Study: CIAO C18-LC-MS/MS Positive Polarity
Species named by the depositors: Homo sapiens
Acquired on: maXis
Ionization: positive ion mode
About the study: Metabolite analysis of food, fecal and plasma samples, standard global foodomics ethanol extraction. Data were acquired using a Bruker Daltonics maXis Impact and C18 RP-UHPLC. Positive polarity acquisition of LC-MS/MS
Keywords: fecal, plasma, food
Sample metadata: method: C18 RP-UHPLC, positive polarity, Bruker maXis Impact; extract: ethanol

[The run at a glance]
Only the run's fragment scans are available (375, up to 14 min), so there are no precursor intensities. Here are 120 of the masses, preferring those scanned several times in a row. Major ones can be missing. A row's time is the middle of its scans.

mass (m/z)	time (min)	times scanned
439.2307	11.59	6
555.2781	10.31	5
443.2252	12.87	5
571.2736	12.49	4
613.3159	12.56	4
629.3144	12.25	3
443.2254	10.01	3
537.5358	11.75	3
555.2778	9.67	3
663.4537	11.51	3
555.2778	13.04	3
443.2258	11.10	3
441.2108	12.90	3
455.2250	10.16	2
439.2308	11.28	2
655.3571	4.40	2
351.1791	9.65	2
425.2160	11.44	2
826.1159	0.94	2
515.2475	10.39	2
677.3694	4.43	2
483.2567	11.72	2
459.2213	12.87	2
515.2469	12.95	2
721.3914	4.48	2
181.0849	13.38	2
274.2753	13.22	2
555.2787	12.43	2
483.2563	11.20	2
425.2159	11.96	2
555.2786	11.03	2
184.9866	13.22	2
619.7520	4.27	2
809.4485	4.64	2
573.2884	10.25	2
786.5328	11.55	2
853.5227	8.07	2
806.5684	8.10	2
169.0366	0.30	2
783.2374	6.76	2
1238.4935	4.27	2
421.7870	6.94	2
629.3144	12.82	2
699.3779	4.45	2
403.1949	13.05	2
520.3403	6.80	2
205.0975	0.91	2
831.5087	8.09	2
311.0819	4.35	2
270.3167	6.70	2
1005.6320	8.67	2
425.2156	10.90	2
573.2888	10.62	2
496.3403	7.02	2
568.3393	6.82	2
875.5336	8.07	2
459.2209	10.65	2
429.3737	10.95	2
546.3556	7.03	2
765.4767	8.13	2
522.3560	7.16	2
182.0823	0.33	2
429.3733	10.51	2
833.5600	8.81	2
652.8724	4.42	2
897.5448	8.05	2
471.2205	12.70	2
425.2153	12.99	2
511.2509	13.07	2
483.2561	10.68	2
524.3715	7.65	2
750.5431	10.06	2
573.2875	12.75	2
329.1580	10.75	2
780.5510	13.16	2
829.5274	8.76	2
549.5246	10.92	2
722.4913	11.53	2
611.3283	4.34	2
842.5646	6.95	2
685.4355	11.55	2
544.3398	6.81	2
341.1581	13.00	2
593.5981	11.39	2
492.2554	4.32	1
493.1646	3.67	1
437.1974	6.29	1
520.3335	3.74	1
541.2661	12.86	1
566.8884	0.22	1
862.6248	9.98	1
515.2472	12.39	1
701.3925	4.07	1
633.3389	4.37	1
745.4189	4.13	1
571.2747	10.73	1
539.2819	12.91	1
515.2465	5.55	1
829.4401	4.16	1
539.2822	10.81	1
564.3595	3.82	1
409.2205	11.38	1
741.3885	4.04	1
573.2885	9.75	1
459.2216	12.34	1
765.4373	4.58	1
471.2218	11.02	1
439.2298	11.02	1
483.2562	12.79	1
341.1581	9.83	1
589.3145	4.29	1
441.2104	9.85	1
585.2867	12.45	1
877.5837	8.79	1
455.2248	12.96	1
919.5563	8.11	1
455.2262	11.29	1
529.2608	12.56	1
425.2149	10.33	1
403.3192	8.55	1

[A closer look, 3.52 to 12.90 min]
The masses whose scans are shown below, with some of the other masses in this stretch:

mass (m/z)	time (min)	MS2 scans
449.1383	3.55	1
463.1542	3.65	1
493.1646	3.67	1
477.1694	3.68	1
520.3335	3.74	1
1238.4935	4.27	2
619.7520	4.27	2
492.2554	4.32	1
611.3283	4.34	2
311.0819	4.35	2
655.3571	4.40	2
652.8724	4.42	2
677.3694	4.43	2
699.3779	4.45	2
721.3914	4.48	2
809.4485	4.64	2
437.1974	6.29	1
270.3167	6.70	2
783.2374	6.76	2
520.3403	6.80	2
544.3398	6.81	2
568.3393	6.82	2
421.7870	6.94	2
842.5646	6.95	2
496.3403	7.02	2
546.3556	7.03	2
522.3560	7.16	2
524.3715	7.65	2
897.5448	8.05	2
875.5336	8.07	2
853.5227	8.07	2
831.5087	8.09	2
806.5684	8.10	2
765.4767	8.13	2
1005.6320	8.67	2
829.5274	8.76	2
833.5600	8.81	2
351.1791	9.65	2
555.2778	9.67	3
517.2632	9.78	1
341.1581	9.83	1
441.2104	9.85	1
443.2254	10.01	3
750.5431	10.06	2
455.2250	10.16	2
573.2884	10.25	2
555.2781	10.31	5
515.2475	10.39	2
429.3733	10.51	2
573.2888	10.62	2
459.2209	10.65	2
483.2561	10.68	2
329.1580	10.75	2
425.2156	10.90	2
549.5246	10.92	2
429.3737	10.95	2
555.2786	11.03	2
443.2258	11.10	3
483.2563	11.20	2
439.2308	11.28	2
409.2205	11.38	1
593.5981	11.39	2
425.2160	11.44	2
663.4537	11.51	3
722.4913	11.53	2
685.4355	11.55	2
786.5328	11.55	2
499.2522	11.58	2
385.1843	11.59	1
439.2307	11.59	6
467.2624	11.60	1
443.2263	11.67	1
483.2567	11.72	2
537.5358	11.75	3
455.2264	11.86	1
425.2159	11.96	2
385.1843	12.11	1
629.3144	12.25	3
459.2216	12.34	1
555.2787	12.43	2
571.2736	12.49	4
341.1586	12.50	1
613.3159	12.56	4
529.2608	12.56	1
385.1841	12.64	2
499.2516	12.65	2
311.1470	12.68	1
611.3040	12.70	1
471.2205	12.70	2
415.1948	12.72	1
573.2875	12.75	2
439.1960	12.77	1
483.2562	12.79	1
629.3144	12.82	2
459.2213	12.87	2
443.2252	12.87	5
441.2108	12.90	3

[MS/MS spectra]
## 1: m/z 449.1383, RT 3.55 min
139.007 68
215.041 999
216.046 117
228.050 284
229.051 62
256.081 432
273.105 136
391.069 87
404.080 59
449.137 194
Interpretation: Ranked ion formulas (unconfirmed): C21H25N2O7S+ 0.13. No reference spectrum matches.

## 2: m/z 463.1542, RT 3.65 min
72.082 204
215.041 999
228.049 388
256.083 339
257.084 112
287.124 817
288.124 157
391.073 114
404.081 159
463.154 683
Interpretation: Neutral losses: C3H9N to 404.081, C6H8O6 to 287.124. By mass alone: 72.082 C4H10N+. Ranked ion formulas (unconfirmed): C22H27N2O7S+ 0.12. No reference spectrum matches.

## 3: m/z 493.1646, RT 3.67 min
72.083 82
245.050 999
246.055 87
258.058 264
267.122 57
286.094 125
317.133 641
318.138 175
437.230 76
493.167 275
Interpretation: Neutral losses: C6H8O6 to 317.133. By mass alone: 72.083 C4H10N+. No confident formula. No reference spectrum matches.

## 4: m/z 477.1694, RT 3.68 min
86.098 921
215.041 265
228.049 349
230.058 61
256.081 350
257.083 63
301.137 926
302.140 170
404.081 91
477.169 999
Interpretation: Neutral losses: C6H8O6 to 301.137. By mass alone: 86.098 C5H12N+. Commonly read as 86.098 (leucine or isoleucine immonium), though other structures fit. No confident formula. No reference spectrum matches.

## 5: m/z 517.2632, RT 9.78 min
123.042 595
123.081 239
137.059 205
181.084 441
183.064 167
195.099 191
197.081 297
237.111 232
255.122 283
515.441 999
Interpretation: No confident formula. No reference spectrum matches.

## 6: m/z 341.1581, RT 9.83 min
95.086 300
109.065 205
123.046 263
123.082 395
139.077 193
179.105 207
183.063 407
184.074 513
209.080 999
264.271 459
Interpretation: Neutral losses: C6H10O5 to 179.105. No confident formula. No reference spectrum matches.

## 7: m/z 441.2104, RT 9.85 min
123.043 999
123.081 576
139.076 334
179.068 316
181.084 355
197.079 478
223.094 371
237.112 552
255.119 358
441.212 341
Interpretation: Likely formula C20H34O9 ([M+Na]+, ion C20H34NaO9+). A better scan would help confirm this.
Assigned peaks:
  139.076 C8H11O2+
  181.084 C8H14NaO3+
  223.094 C10H16NaO4+
  441.212 precursor

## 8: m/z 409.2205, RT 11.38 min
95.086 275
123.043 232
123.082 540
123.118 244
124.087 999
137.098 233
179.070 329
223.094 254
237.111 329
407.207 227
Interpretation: By mass alone: 123.118 C9H15+, 95.086 C7H11+. Ranked ion formulas (unconfirmed): C20H34NaO7+ 0.15. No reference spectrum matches.

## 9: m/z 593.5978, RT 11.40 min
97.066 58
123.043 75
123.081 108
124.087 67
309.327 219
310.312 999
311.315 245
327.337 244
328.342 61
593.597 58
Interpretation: Likely CCCCCCCCCCCCCCCCCC(=O)NCCNC(=O)CCCCCCCCCCCCCCCCC or a close isomer (C38H76N2O2, [M+H]+). Likely class: Fatty Acyls.
Assigned peaks:
  97.066 C6H9O+
  309.327 C20H41N2+
  310.312 C20H40NO+
  327.337 C20H43N2O+
  593.597 precursor

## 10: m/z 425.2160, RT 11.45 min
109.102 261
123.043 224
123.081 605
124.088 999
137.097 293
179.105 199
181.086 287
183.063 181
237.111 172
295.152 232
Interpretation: Likely formula C20H34O8 ([M+Na]+, ion C20H34NaO8+). A better scan would help confirm this.
Assigned peaks:
  109.102 C8H13+
  137.097 C9H13O+
  179.105 C9H16NaO2+
  295.152 C14H24NaO5+

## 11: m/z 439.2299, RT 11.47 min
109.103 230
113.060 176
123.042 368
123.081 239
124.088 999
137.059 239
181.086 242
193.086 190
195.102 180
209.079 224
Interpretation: By mass alone: 109.103 C8H13+. Ranked ion formulas (unconfirmed): C21H36NaO8+ 0.14. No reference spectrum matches.

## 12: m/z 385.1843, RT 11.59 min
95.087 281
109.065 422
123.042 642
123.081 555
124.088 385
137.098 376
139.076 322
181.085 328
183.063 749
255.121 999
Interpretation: By mass alone: 95.087 C7H11+. Ranked ion formulas (unconfirmed): C17H30NaO8+ 0.15. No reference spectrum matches.

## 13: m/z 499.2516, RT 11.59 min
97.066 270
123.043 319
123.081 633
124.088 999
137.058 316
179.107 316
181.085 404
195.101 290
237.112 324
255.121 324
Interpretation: Best ion formula, uncertain: C23H40NaO10+.
Assigned peaks:
  97.066 C6H9O+
  181.085 C8H14NaO3+

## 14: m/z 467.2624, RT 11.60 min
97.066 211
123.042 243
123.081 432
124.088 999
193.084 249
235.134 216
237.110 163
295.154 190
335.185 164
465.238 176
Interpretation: No confident formula. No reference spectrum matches.

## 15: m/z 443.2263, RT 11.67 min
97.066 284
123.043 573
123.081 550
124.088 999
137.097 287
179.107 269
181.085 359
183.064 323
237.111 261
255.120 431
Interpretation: Best ion formula, uncertain: C20H36NaO9+. Another ion of the same compound would help confirm this.
Assigned peaks:
  97.066 C6H9O+
  137.097 C9H13O+
  181.085 C8H14NaO3+

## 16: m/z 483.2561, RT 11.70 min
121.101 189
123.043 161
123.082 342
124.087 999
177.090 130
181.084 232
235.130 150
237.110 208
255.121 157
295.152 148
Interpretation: No confident formula. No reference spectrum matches.

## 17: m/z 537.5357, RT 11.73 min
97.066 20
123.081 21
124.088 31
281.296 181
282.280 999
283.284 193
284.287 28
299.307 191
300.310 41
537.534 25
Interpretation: [M+H]+ of C34H68N2O2; a weak lead is N-[2-(hexadecanoylamino)ethyl]hexadecanamide, CCCCCCCCCCCCCCCC(=O)NCCNC(=O)CCCCCCCCCCCCCCC or something close to it. Likely class: Fatty Acyls.
Assigned peaks:
  281.296 C18H37N2+
  282.280 C18H36NO+
  299.307 C18H39N2O+
  537.534 precursor

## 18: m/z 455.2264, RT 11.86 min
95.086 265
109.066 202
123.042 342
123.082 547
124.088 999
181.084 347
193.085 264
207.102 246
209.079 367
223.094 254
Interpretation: No confident formula. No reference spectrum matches.

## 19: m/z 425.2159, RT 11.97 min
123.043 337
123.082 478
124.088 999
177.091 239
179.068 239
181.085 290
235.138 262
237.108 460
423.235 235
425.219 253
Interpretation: Likely formula C20H34O8 ([M+Na]+, ion C20H34NaO8+). A better scan would help confirm this.
Assigned peaks:
  181.085 C8H14NaO3+
  425.219 precursor

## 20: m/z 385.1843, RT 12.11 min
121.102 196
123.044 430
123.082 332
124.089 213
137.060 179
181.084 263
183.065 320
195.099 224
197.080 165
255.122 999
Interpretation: By mass alone: 121.102 C9H13+. Ranked ion formulas (unconfirmed): C17H30NaO8+ 0.15. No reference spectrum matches.

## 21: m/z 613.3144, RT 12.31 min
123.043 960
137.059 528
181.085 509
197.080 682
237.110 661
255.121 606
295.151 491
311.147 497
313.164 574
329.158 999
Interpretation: Ranked ion formulas (unconfirmed): C36H46NaO7+ 0.08. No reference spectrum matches.

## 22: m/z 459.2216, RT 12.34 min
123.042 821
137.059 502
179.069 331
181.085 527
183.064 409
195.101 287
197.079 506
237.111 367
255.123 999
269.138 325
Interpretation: Best ion formula, uncertain: C20H36NaO10+. Another ion of the same compound would help confirm this.
Assigned peaks:
  181.085 C8H14NaO3+

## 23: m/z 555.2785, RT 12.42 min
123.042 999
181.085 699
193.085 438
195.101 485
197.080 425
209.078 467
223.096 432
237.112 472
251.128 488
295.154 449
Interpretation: Ranked ion formulas (unconfirmed): C26H44NaO11+ 0.10. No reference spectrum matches.

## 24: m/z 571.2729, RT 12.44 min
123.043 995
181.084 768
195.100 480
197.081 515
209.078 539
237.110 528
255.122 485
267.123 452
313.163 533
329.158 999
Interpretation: Ranked ion formulas (unconfirmed): C26H44NaO12+ 0.14. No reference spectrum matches.

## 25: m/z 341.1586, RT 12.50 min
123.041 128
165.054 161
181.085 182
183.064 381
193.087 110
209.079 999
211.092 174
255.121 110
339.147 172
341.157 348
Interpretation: Best ion formula, uncertain: C15H26NaO7+. Another ion of the same compound would help confirm this.
Assigned peaks:
  165.054 C7H10NaO3+
  181.085 C8H14NaO3+
  193.087 C9H14NaO3+
  341.157 precursor

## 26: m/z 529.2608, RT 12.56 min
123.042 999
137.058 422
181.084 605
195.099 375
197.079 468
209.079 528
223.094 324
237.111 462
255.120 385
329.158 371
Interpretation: Ranked ion formulas (unconfirmed): C24H42NaO11+ 0.10. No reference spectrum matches.

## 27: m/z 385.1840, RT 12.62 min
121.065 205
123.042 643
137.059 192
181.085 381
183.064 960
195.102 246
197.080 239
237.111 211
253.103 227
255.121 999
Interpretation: Best ion formula, uncertain: C17H30NaO8+.
Assigned peaks:
  121.065 C8H9O+
  181.085 C8H14NaO3+

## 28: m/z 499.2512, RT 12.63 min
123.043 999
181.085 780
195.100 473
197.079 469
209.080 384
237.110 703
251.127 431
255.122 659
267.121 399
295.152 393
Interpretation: Ranked ion formulas (unconfirmed): C23H40NaO10+ 0.12. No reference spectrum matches.

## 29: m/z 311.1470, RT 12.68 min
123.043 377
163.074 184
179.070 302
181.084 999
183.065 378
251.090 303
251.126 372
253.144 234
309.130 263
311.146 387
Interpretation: Best ion formula, uncertain: C14H24NaO6+. This spectrum alone may not be enough to confirm it.
Assigned peaks:
  163.074 C8H12NaO2+
  181.084 C8H14NaO3+
  251.090 C11H16NaO5+ (C3H8O lost)
  251.126 C12H20NaO4+ (C2H4O2 lost)
  311.146 precursor

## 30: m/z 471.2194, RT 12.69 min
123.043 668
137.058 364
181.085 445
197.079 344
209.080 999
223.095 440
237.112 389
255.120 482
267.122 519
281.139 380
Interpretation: Best ion formula, uncertain: C21H36NaO10+. Another ion of the same compound would help confirm this.
Assigned peaks:
  181.085 C8H14NaO3+
  223.095 C10H16NaO4+

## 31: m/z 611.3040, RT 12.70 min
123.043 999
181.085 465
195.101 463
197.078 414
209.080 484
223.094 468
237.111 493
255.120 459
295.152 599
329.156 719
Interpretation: Ranked ion formulas (unconfirmed): C29H48NaO12+ 0.12. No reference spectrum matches.

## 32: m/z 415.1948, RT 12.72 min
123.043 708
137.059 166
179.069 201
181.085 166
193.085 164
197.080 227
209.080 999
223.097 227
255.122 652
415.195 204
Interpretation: Best ion formula, uncertain: C18H32NaO9+. Another ion of the same compound would help confirm this.
Assigned peaks:
  181.085 C8H14NaO3+
  193.085 C9H14NaO3+
  415.195 precursor

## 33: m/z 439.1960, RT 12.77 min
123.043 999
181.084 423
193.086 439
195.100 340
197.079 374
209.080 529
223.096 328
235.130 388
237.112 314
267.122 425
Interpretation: No confident formula. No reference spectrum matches.

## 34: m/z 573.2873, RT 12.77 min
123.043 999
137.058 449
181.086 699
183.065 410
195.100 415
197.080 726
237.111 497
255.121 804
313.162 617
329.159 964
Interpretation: Ranked ion formulas (unconfirmed): C26H46NaO12+ 0.09. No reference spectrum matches.

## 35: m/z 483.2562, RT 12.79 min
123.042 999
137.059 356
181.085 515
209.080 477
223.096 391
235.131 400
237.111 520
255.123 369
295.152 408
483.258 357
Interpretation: Best ion formula, uncertain: C23H40NaO9+. A better scan would help confirm this.
Assigned peaks:
  181.085 C8H14NaO3+
  223.096 C10H16NaO4+
  235.131 C12H20NaO3+
  295.152 C14H24NaO5+
  483.258 precursor

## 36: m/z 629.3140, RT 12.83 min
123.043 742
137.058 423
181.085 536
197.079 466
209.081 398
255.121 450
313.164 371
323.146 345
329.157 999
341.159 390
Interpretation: Ranked ion formulas (unconfirmed): C29H50NaO13+ 0.12. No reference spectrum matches.

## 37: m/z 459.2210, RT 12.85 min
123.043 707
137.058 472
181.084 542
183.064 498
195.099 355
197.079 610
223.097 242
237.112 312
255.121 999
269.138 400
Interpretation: Probably not a sample metabolite as such: magnesium adduct ion, MgC16H38N3O8Cl+. A better scan would help confirm this.

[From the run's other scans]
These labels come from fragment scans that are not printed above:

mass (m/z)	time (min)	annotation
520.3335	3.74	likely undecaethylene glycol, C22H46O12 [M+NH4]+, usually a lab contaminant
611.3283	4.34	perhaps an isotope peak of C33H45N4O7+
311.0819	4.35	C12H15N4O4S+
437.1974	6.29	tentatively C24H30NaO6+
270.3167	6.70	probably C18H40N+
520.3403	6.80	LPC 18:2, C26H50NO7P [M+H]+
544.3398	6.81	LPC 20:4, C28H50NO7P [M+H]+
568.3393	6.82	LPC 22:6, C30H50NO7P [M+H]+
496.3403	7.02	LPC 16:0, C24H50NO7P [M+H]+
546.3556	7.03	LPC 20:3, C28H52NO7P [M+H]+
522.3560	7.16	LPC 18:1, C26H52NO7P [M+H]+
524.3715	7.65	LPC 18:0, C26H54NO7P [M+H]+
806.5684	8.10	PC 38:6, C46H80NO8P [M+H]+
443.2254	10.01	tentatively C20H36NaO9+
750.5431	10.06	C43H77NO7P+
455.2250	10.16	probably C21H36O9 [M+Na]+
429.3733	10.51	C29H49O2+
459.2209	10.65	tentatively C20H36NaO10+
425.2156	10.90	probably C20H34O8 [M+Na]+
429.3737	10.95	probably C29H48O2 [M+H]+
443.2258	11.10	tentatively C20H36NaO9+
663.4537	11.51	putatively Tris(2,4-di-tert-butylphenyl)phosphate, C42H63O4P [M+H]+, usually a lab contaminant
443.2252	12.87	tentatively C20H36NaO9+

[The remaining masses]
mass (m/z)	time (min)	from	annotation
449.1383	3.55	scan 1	unknown
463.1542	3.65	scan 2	unknown
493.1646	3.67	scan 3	unknown
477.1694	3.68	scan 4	unknown
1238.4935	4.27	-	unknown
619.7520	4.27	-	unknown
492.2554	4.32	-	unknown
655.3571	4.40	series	likely an ethoxylated polymer, in a series 44.026 Da apart in neutral mass
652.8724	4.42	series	likely an ethoxylated polymer, in a series 44.026 Da apart in neutral mass
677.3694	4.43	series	likely an ethoxylated polymer, in a series 44.026 Da apart in neutral mass
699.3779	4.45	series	likely an ethoxylated polymer, in a series 44.026 Da apart in neutral mass
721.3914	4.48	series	likely an ethoxylated polymer, in a series 44.026 Da apart in neutral mass
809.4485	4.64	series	likely an ethoxylated polymer, in a series 44.026 Da apart in neutral mass
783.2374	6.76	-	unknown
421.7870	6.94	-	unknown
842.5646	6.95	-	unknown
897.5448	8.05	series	likely an ethoxylated polymer, in a series 44.026 Da apart in neutral mass
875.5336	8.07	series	likely an ethoxylated polymer, in a series 44.026 Da apart in neutral mass
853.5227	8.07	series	likely an ethoxylated polymer, in a series 44.026 Da apart in neutral mass
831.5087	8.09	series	likely an ethoxylated polymer, in a series 44.026 Da apart in neutral mass
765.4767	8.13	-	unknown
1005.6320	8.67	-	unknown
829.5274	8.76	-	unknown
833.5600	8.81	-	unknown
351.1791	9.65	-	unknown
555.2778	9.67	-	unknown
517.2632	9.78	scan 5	unknown
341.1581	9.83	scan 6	unknown
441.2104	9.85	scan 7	probably C20H34O9 [M+Na]+
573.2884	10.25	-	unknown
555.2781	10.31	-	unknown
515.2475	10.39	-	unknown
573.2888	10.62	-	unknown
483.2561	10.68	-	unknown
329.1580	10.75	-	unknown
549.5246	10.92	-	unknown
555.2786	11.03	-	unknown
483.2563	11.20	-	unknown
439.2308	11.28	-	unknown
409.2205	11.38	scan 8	unknown
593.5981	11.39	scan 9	likely CCCCCCCCCCCCCCCCCC(=O)NCCNC(=O)CCCCCCCCCCCCCCCCC or an isomer, C38H76N2O2 [M+H]+, usually a lab contaminant
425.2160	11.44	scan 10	probably C20H34O8 [M+Na]+
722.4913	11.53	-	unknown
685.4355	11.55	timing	probably [M+Na]+ of the molecule that gives 663.4537 (putatively Tris(2,4-di-tert-butylphenyl)phosphate), usually a lab contaminant
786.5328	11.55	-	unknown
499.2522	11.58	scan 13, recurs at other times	tentatively C23H40NaO10+ (perhaps background, or a peak's tail)
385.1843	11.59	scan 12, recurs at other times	unknown (perhaps background, or a peak's tail)
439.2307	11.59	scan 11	unknown
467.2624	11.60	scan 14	unknown
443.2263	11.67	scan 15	tentatively C20H36NaO9+
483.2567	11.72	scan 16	unknown
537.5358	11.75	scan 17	tentatively N-[2-(hexadecanoylamino)ethyl]hexadecanamide or an isomer, C34H68N2O2 [M+H]+, usually a lab contaminant
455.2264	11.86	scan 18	unknown
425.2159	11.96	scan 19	probably C20H34O8 [M+Na]+
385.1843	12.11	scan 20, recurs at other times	unknown (perhaps background, or a peak's tail)
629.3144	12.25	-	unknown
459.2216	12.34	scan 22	tentatively C20H36NaO10+
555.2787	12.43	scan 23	unknown
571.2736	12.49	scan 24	unknown
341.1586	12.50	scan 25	tentatively C15H26NaO7+
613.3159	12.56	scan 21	unknown
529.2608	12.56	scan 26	unknown
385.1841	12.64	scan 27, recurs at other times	tentatively C17H30NaO8+ (perhaps background, or a peak's tail)
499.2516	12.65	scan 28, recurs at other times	unknown (perhaps background, or a peak's tail)
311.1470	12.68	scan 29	tentatively C14H24NaO6+
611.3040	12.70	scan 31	unknown
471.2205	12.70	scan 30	tentatively C21H36NaO10+
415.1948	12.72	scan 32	tentatively C18H32NaO9+
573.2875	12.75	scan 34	unknown
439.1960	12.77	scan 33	unknown
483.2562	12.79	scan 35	tentatively C23H40NaO9+
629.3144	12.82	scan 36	unknown
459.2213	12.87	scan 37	probably a magnesium adduct ion
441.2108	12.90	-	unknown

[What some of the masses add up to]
- At 11.51 min, 2 masses probably come from one molecule, putatively Tris(2,4-di-tert-butylphenyl)phosphate (C42H63O4P), usually a lab contaminant: 663.4537 [M+H]+ and 685.4355 [M+Na]+.